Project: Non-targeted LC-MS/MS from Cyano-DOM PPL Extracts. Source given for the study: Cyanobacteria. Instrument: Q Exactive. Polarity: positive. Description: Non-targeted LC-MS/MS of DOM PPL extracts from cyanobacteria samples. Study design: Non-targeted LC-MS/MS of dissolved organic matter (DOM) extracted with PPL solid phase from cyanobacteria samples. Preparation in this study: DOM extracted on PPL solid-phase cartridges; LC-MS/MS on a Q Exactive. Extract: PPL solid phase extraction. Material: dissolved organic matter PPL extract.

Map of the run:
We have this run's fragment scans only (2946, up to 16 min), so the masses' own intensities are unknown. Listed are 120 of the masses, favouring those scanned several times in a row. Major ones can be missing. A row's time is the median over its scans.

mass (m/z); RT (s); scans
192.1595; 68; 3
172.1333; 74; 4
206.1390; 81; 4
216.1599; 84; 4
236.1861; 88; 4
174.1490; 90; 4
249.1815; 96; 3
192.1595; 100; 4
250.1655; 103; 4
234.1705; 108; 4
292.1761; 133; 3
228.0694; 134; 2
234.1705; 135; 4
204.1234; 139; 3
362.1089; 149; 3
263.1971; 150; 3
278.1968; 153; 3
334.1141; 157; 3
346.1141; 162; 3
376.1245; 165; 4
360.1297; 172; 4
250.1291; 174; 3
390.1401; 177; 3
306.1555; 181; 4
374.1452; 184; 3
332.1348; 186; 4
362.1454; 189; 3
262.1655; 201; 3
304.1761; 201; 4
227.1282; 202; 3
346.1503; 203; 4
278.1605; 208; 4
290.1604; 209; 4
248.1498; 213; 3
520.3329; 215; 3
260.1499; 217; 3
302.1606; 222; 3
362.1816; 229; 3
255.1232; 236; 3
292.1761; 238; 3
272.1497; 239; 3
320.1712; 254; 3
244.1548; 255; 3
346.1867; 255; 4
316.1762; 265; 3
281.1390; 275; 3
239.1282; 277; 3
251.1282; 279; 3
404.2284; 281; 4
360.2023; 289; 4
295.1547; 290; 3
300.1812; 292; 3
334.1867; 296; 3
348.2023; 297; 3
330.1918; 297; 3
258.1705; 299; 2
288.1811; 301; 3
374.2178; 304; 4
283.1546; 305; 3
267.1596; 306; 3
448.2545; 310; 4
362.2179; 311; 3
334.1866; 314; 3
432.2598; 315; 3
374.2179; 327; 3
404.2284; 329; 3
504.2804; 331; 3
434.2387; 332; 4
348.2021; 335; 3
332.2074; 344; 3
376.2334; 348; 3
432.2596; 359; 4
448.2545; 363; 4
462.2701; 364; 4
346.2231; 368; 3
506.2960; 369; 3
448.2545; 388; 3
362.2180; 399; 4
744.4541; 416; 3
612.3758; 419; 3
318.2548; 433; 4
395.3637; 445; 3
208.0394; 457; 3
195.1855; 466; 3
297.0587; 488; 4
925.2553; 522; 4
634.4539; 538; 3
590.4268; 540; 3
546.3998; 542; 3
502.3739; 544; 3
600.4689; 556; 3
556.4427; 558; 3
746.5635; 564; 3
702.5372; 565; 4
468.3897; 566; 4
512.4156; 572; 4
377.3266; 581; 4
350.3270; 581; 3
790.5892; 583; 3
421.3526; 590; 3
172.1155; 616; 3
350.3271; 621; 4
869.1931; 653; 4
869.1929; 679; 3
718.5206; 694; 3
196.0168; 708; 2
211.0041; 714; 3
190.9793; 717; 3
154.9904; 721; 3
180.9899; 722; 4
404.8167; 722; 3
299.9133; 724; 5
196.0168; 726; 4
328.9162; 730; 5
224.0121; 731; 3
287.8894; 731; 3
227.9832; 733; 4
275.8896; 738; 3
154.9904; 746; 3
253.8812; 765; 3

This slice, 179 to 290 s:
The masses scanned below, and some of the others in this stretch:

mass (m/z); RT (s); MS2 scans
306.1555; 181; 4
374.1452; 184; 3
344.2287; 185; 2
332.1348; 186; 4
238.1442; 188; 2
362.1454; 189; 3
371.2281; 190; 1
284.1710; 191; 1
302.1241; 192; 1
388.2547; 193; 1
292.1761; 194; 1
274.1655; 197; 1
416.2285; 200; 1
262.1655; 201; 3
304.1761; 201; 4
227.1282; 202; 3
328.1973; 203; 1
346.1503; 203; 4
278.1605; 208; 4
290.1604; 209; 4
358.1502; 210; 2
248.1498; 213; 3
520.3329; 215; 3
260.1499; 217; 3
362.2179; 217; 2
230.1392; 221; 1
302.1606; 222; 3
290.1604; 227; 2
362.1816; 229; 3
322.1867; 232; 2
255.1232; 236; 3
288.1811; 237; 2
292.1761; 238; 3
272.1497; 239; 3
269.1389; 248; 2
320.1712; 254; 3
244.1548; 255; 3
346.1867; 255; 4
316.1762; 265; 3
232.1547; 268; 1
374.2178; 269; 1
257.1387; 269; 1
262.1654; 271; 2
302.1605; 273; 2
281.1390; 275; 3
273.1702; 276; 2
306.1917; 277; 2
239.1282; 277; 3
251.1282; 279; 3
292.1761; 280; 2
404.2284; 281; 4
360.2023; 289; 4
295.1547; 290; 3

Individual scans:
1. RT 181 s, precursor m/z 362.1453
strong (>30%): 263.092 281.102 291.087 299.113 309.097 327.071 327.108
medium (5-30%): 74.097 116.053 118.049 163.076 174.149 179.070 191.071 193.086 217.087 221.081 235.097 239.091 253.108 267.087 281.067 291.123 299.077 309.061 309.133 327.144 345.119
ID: The ion is C15H24NO9+.
Peak formulas, by exact mass:
- 345.119: C15H21O9+
- 327.108: C15H19O8+
- 309.097: C15H17O7+
- 299.113: C14H19O7+
- 299.077: C13H15O8+
- 291.087: C15H15O6+
- 281.102: C14H17O6+
- 281.067: C13H13O7+
- 267.087: C13H15O6+
- 263.092: C14H15O5+
- 253.108: C13H17O5+
- 239.091: C12H15O5+
- 235.097: C13H15O4+
- 221.081: C12H13O4+
- 217.087: C13H13O3+
- 193.086: C11H13O3+
- 191.071: C11H11O3+
- 179.070: C10H11O3+
- 174.149: C9H20NO2+
- 163.076: C10H11O2+

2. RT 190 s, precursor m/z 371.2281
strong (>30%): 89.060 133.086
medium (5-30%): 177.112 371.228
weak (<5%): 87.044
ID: Octaethylene glycol, OCCOCCOCCOCCOCCOCCOCCOCCO; C16H34O9, [M+H]+. No standard was run.
Peak formulas, by exact mass:
- 371.228: precursor
- 177.112: C8H17O4+
- 133.086: C6H13O3+
- 89.060: C4H9O2+
Ranked candidates for C16H34O9 [M+H]+:
- Octaethylene glycol, OCCOCCOCCOCCOCCOCCOCCOCCO 92%
- none of these 8%

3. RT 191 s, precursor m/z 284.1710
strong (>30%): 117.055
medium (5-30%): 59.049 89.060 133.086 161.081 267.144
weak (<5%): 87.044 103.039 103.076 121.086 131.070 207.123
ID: [M+NH4]+ of C11H22O7; best candidate, uncertain: COC(=O)COCCOCCOCCOCCO.
Peak formulas, by exact mass:
- 267.144: C11H23O7+
- 133.086: C6H13O3+
- 117.055: C5H9O3+
- 89.060: C4H9O2+
- 59.049: C3H7O+
Ranked candidates for C11H22O7 [M+NH4]+:
- COC(=O)COCCOCCOCCOCCO 69%
- none of these 31%

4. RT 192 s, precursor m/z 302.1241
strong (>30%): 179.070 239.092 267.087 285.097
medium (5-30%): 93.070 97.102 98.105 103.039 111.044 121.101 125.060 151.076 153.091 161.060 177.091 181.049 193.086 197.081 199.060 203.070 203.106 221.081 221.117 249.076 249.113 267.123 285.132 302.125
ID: Tentative composition C13H20NO7+.
Peak formulas, by exact mass:
- 302.125: precursor
- 285.097: C13H17O7+
- 267.087: C13H15O6+
- 249.076: C13H13O5+
- 239.092: C12H15O5+
- 221.081: C12H13O4+
- 203.070: C12H11O3+
- 199.060: C9H11O5+
- 197.081: C10H13O4+
- 193.086: C11H13O3+
- 181.049: C9H9O4+
- 179.070: C10H11O3+
- 177.091: C11H13O2+
- 161.060: C10H9O2+
- 153.091: C9H13O2+
- 151.076: C9H11O2+
- 125.060: C7H9O2+
- 121.101: C9H13+
- 111.044: C6H7O2+
- 103.039: C4H7O3+
- 97.102: C7H13+
- 93.070: C7H9+

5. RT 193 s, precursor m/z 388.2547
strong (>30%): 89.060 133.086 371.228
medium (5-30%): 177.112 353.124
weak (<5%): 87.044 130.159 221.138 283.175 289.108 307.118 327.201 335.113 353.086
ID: Elutes with scan 2, and the two masses fit one molecule, C16H34O9, as [M+H]+ there and [M+NH4]+ here. Likely Octaethylene glycol, OCCOCCOCCOCCOCCOCCOCCOCCO (C16H34O9, [M+NH4]+).
Peak formulas, by exact mass:
- 371.228: C16H35O9+
- 177.112: C8H17O4+
- 133.086: C6H13O3+
- 89.060: C4H9O2+
- 87.044: C4H7O2+
Ranked candidates for C16H34O9 [M+NH4]+:
- Octaethylene glycol, OCCOCCOCCOCCOCCOCCOCCOCCO 90%
- none of these 10%

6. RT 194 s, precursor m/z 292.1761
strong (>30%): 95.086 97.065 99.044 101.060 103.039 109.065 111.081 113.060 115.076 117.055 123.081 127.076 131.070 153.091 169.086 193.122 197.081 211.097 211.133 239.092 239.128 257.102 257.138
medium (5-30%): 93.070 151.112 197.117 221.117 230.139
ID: Tentative composition C13H26NO6+.
Peak formulas, by exact mass:
- 257.138: C13H21O5+
- 239.128: C13H19O4+
- 230.139: C11H20NO4+
- 221.117: C13H17O3+
- 211.133: C12H19O3+
- 211.097: C11H15O4+
- 197.117: C11H17O3+
- 197.081: C10H13O4+
- 193.122: C12H17O2+
- 153.091: C9H13O2+
- 151.112: C10H15O+
- 131.070: C6H11O3+
- 127.076: C7H11O2+
- 123.081: C8H11O+
- 117.055: C5H9O3+
- 115.076: C6H11O2+
- 113.060: C6H9O2+
- 111.081: C7H11O+
- 109.065: C7H9O+
- 103.039: C4H7O3+
- 101.060: C5H9O2+
- 99.044: C5H7O2+
- 97.065: C6H9O+
- 95.086: C7H11+
- 93.070: C7H9+

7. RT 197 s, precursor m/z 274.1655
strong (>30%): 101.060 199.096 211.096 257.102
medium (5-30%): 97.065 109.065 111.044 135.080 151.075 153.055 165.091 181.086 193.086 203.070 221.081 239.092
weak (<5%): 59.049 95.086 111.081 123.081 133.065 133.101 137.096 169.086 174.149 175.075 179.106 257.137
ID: Tentative composition C13H24NO5+.
Peak formulas, by exact mass:
- 211.096: C11H15O4+
- 199.096: C10H15O4+
- 193.086: C11H13O3+
- 181.086: C10H13O3+
- 169.086: C9H13O3+
- 165.091: C10H13O2+
- 135.080: C9H11O+
- 111.044: C6H7O2+
- 109.065: C7H9O+
- 101.060: C5H9O2+
- 97.065: C6H9O+

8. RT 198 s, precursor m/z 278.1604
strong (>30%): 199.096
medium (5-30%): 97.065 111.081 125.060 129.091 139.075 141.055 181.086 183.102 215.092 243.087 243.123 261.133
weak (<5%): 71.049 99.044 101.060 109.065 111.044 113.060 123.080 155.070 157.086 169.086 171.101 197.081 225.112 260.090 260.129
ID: Ion C12H24NO6+, likely [M+NH4]+ of C12H20O6; structure open.
Peak formulas, by exact mass:
- 261.133: C12H21O6+
- 243.123: C12H19O5+
- 215.092: C10H15O5+
- 199.096: C10H15O4+
- 183.102: C10H15O3+
- 181.086: C10H13O3+
- 141.055: C7H9O3+
- 139.075: C8H11O2+
- 129.091: C7H13O2+
- 125.060: C7H9O2+
- 111.081: C7H11O+
- 111.044: C6H7O2+
- 101.060: C5H9O2+
- 97.065: C6H9O+

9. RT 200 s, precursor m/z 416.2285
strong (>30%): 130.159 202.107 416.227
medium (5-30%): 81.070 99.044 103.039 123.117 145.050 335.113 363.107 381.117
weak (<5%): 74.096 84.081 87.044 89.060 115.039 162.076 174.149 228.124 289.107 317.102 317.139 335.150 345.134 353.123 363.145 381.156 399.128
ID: By mass alone: 130.159 C8H20N+, 123.117 C9H15+, 103.039 C4H7O3+, 81.070 C6H9+. Formula candidates: C20H34NO8+ 0.27.

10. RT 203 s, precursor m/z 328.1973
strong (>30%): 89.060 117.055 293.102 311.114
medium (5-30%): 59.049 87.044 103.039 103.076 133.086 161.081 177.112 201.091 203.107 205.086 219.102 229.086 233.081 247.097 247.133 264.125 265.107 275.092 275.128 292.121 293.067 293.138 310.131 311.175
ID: [M+NH4]+ of C13H26O8; a weak lead is COC(=O)COCCOCCOCCOCCOCCO or something close to it.
Peak formulas, by exact mass:
- 177.112: C8H17O4+
- 161.081: C7H13O4+
- 133.086: C6H13O3+
- 117.055: C5H9O3+
- 103.076: C5H11O2+
- 103.039: C4H7O3+
- 89.060: C4H9O2+
- 87.044: C4H7O2+
- 59.049: C3H7O+
Ranked candidates for C13H26O8 [M+NH4]+:
- COC(=O)COCCOCCOCCOCCOCCO 24%
- none of these 76%

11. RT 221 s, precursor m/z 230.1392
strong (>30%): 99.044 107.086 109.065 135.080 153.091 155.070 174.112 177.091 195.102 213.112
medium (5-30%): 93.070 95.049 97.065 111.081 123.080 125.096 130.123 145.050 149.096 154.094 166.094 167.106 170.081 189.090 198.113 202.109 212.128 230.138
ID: The ion is C11H20NO4+. A better scan would help confirm this.
Peak formulas, by exact mass:
- 230.138: precursor
- 213.112: C11H17O4+
- 212.128: C11H18NO3+
- 202.109: C9H16NO4+
- 198.113: C10H16NO3+
- 195.102: C11H15O3+
- 177.091: C11H13O2+
- 174.112: C8H16NO3+
- 170.081: C8H12NO3+
- 167.106: C10H15O2+
- 155.070: C8H11O3+
- 153.091: C9H13O2+
- 149.096: C10H13O+
- 145.050: C6H9O4+
- 135.080: C9H11O+
- 125.096: C8H13O+
- 123.080: C8H11O+
- 111.081: C7H11O+
- 109.065: C7H9O+
- 107.086: C8H11+
- 99.044: C5H7O2+
- 97.065: C6H9O+
- 95.049: C6H7O+
- 93.070: C7H9+

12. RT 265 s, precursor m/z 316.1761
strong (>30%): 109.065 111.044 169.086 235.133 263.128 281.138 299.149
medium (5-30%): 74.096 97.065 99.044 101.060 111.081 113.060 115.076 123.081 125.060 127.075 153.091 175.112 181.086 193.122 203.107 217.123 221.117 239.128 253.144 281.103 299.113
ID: The ion is C15H26NO6+.
Peak formulas, by exact mass:
- 299.149: C15H23O6+
- 281.138: C15H21O5+
- 263.128: C15H19O4+
- 253.144: C14H21O4+
- 239.128: C13H19O4+
- 235.133: C14H19O3+
- 221.117: C13H17O3+
- 217.123: C14H17O2+
- 203.107: C13H15O2+
- 193.122: C12H17O2+
- 181.086: C10H13O3+
- 175.112: C12H15O+
- 169.086: C9H13O3+
- 153.091: C9H13O2+
- 127.075: C7H11O2+
- 125.060: C7H9O2+
- 123.081: C8H11O+
- 115.076: C6H11O2+
- 113.060: C6H9O2+
- 111.081: C7H11O+
- 111.044: C6H7O2+
- 109.065: C7H9O+
- 101.060: C5H9O2+
- 99.044: C5H7O2+
- 97.065: C6H9O+

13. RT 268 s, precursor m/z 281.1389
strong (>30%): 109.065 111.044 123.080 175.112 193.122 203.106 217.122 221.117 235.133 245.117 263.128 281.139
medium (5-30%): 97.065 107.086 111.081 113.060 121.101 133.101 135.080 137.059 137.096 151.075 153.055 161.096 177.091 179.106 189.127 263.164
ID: The ion is C15H21O5+. A better scan would help confirm this.
Peak formulas, by exact mass:
- 281.139: precursor
- 263.128: C15H19O4+
- 245.117: C15H17O3+
- 235.133: C14H19O3+
- 221.117: C13H17O3+
- 217.122: C14H17O2+
- 203.106: C13H15O2+
- 193.122: C12H17O2+
- 189.127: C13H17O+
- 179.106: C11H15O2+
- 177.091: C11H13O2+
- 175.112: C12H15O+
- 161.096: C11H13O+
- 153.055: C8H9O3+
- 151.075: C9H11O2+
- 137.096: C9H13O+
- 137.059: C8H9O2+
- 135.080: C9H11O+
- 133.101: C10H13+
- 123.080: C8H11O+
- 121.101: C9H13+
- 113.060: C6H9O2+
- 111.081: C7H11O+
- 111.044: C6H7O2+
- 109.065: C7H9O+
- 107.086: C8H11+
- 97.065: C6H9O+

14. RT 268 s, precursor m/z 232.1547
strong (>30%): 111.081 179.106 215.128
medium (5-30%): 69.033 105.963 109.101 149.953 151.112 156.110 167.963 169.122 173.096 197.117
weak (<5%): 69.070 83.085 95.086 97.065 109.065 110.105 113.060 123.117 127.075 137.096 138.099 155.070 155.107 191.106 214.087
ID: The ion is C11H22NO4+.
Peak formulas, by exact mass:
- 215.128: C11H19O4+
- 197.117: C11H17O3+
- 179.106: C11H15O2+
- 169.122: C10H17O2+
- 151.112: C10H15O+
- 137.096: C9H13O+
- 113.060: C6H9O2+
- 111.081: C7H11O+
- 109.101: C8H13+
- 97.065: C6H9O+
- 83.085: C6H11+
- 69.070: C5H9+
- 69.033: C4H5O+

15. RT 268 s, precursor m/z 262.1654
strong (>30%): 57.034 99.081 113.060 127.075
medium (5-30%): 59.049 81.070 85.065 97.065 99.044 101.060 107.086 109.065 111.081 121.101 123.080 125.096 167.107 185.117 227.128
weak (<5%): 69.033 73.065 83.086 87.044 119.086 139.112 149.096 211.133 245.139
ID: Ion C12H24NO5+, likely [M+NH4]+ of C12H20O5; structure open.
Peak formulas, by exact mass:
- 245.139: C12H21O5+
- 227.128: C12H19O4+
- 185.117: C10H17O3+
- 167.107: C10H15O2+
- 149.096: C10H13O+
- 139.112: C9H15O+
- 127.075: C7H11O2+
- 125.096: C8H13O+
- 123.080: C8H11O+
- 121.101: C9H13+
- 113.060: C6H9O2+
- 111.081: C7H11O+
- 109.065: C7H9O+
- 107.086: C8H11+
- 101.060: C5H9O2+
- 99.081: C6H11O+
- 99.044: C5H7O2+
- 97.065: C6H9O+
- 87.044: C4H7O2+
- 85.065: C5H9O+
- 83.086: C6H11+
- 81.070: C6H9+
- 73.065: C4H9O+
- 69.033: C4H5O+
- 59.049: C3H7O+
- 57.034: C3H5O+

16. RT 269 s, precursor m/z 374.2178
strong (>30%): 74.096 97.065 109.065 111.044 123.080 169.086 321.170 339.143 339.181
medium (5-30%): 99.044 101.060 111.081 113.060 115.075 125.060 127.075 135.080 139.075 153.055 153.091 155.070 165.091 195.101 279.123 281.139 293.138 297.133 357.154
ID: The ion is C18H32NO7+.
Peak formulas, by exact mass:
- 339.181: C18H27O6+
- 321.170: C18H25O5+
- 297.133: C15H21O6+
- 293.138: C16H21O5+
- 281.139: C15H21O5+
- 279.123: C15H19O5+
- 195.101: C11H15O3+
- 169.086: C9H13O3+
- 165.091: C10H13O2+
- 155.070: C8H11O3+
- 153.091: C9H13O2+
- 153.055: C8H9O3+
- 139.075: C8H11O2+
- 135.080: C9H11O+
- 127.075: C7H11O2+
- 125.060: C7H9O2+
- 123.080: C8H11O+
- 115.075: C6H11O2+
- 113.060: C6H9O2+
- 111.081: C7H11O+
- 111.044: C6H7O2+
- 109.065: C7H9O+
- 101.060: C5H9O2+
- 99.044: C5H7O2+
- 97.065: C6H9O+

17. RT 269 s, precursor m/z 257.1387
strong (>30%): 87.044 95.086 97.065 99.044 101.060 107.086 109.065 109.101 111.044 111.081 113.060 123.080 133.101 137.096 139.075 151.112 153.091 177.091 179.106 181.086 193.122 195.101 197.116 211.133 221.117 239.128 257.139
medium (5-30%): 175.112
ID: Ion C13H21O5+, likely [M+H]+ of C13H20O5; structure open.
Peak formulas, by exact mass:
- 257.139: precursor
- 239.128: C13H19O4+
- 221.117: C13H17O3+
- 211.133: C12H19O3+
- 195.101: C11H15O3+
- 193.122: C12H17O2+
- 181.086: C10H13O3+
- 179.106: C11H15O2+
- 177.091: C11H13O2+
- 175.112: C12H15O+
- 153.091: C9H13O2+
- 151.112: C10H15O+
- 139.075: C8H11O2+
- 137.096: C9H13O+
- 133.101: C10H13+
- 123.080: C8H11O+
- 113.060: C6H9O2+
- 111.081: C7H11O+
- 111.044: C6H7O2+
- 109.101: C8H13+
- 109.065: C7H9O+
- 107.086: C8H11+
- 101.060: C5H9O2+
- 99.044: C5H7O2+
- 97.065: C6H9O+
- 95.086: C7H11+
- 87.044: C4H7O2+

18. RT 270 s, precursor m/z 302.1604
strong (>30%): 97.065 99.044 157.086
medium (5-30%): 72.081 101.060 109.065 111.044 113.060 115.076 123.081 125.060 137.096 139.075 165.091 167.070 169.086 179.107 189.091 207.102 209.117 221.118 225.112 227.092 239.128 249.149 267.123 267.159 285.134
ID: The ion is C14H24NO6+.
Peak formulas, by exact mass:
- 285.134: C14H21O6+
- 267.123: C14H19O5+
- 239.128: C13H19O4+
- 227.092: C11H15O5+
- 225.112: C12H17O4+
- 221.118: C13H17O3+
- 209.117: C12H17O3+
- 207.102: C12H15O3+
- 189.091: C12H13O2+
- 179.107: C11H15O2+
- 169.086: C9H13O3+
- 167.070: C9H11O3+
- 165.091: C10H13O2+
- 157.086: C8H13O3+
- 139.075: C8H11O2+
- 137.096: C9H13O+
- 125.060: C7H9O2+
- 123.081: C8H11O+
- 115.076: C6H11O2+
- 113.060: C6H9O2+
- 111.044: C6H7O2+
- 109.065: C7H9O+
- 101.060: C5H9O2+
- 99.044: C5H7O2+
- 97.065: C6H9O+

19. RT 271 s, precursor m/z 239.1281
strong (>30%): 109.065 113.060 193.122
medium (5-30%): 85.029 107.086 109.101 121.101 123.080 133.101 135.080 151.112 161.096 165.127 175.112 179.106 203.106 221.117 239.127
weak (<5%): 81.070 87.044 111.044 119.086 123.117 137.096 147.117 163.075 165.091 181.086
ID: The ion is C13H19O4+.
Peak formulas, by exact mass:
- 239.127: precursor
- 221.117: C13H17O3+
- 203.106: C13H15O2+
- 193.122: C12H17O2+
- 179.106: C11H15O2+
- 175.112: C12H15O+
- 165.127: C11H17O+
- 161.096: C11H13O+
- 151.112: C10H15O+
- 137.096: C9H13O+
- 135.080: C9H11O+
- 133.101: C10H13+
- 123.080: C8H11O+
- 121.101: C9H13+
- 113.060: C6H9O2+
- 109.101: C8H13+
- 109.065: C7H9O+
- 107.086: C8H11+
- 85.029: C4H5O2+

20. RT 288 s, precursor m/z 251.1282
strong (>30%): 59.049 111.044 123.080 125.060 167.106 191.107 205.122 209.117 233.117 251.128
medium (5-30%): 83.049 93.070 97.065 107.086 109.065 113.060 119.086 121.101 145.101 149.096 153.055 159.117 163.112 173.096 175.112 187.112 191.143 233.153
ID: Ion C14H19O4+, likely [M+H]+ of C14H18O4; structure open. A better scan would help confirm this.
Peak formulas, by exact mass:
- 251.128: precursor
- 233.117: C14H17O3+
- 209.117: C12H17O3+
- 205.122: C13H17O2+
- 191.107: C12H15O2+
- 187.112: C13H15O+
- 175.112: C12H15O+
- 173.096: C12H13O+
- 167.106: C10H15O2+
- 163.112: C11H15O+
- 159.117: C12H15+
- 153.055: C8H9O3+
- 149.096: C10H13O+
- 145.101: C11H13+
- 125.060: C7H9O2+
- 123.080: C8H11O+
- 121.101: C9H13+
- 119.086: C9H11+
- 113.060: C6H9O2+
- 111.044: C6H7O2+
- 109.065: C7H9O+
- 107.086: C8H11+
- 97.065: C6H9O+
- 93.070: C7H9+
- 83.049: C5H7O+
- 59.049: C3H7O+

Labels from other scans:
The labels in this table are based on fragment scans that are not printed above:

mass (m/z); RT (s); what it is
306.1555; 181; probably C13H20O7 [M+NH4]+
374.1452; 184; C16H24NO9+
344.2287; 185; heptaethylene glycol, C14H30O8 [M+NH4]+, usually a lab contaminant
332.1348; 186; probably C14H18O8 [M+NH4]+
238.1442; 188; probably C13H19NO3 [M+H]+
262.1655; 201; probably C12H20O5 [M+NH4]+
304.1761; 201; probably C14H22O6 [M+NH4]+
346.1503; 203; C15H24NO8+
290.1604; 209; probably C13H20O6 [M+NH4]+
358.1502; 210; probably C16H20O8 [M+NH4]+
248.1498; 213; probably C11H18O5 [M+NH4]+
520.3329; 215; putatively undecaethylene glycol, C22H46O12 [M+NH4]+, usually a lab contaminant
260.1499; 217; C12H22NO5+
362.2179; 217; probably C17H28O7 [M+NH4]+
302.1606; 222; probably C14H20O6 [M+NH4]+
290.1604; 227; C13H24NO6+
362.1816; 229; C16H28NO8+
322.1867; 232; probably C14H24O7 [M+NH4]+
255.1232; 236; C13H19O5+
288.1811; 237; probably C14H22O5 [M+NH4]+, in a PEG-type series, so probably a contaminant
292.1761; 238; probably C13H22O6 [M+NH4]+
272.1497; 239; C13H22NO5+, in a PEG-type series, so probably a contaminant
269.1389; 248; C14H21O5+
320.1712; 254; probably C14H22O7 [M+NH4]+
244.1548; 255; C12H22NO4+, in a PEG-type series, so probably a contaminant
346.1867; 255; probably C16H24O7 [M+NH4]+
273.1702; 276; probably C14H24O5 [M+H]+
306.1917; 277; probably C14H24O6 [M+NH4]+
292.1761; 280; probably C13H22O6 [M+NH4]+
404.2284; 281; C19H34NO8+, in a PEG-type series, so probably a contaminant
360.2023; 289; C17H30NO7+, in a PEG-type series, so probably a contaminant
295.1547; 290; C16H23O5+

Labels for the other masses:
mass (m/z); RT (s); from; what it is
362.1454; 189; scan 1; C15H24NO9+
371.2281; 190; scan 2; Octaethylene glycol, C16H34O9 [M+H]+, usually a lab contaminant
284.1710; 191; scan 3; tentatively COC(=O)COCCOCCOCCOCCO, C11H22O7 [M+NH4]+, usually a lab contaminant
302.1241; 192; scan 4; tentatively C13H20NO7+
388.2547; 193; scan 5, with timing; probably [M+NH4]+ of the molecule that gives 371.2281 (Octaethylene glycol), usually a lab contaminant
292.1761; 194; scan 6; tentatively C13H26NO6+
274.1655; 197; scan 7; tentatively C13H24NO5+
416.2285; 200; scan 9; no label
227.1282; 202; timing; probably [M+H-H2O]+ of the molecule that gives 262.1655 (C12H20O5)
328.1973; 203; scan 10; tentatively COC(=O)COCCOCCOCCOCCOCCO or an isomer, C13H26O8 [M+NH4]+, usually a lab contaminant
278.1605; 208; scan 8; probably C12H20O6 [M+NH4]+
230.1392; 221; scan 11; probably C11H20NO4+
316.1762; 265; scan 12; C15H26NO6+, in a PEG-type series, so probably a contaminant
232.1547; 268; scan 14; C11H22NO4+
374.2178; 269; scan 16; C18H32NO7+
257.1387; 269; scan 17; probably C13H20O5 [M+H]+
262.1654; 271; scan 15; probably C12H20O5 [M+NH4]+
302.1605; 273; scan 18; C14H24NO6+
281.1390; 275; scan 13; probably C15H21O5+
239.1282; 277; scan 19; C13H19O4+
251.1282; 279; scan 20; probably C14H18O4 [M+H]+

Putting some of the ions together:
- At 190 s, 2 masses probably come from one molecule, Octaethylene glycol (C16H34O9), usually a lab contaminant: 371.2281 [M+H]+ and 388.2547 [M+NH4]+.
- At 201 s, 2 masses probably come from one molecule, C12H20O5: 262.1655 [M+NH4]+ and 227.1282 [M+H-H2O]+.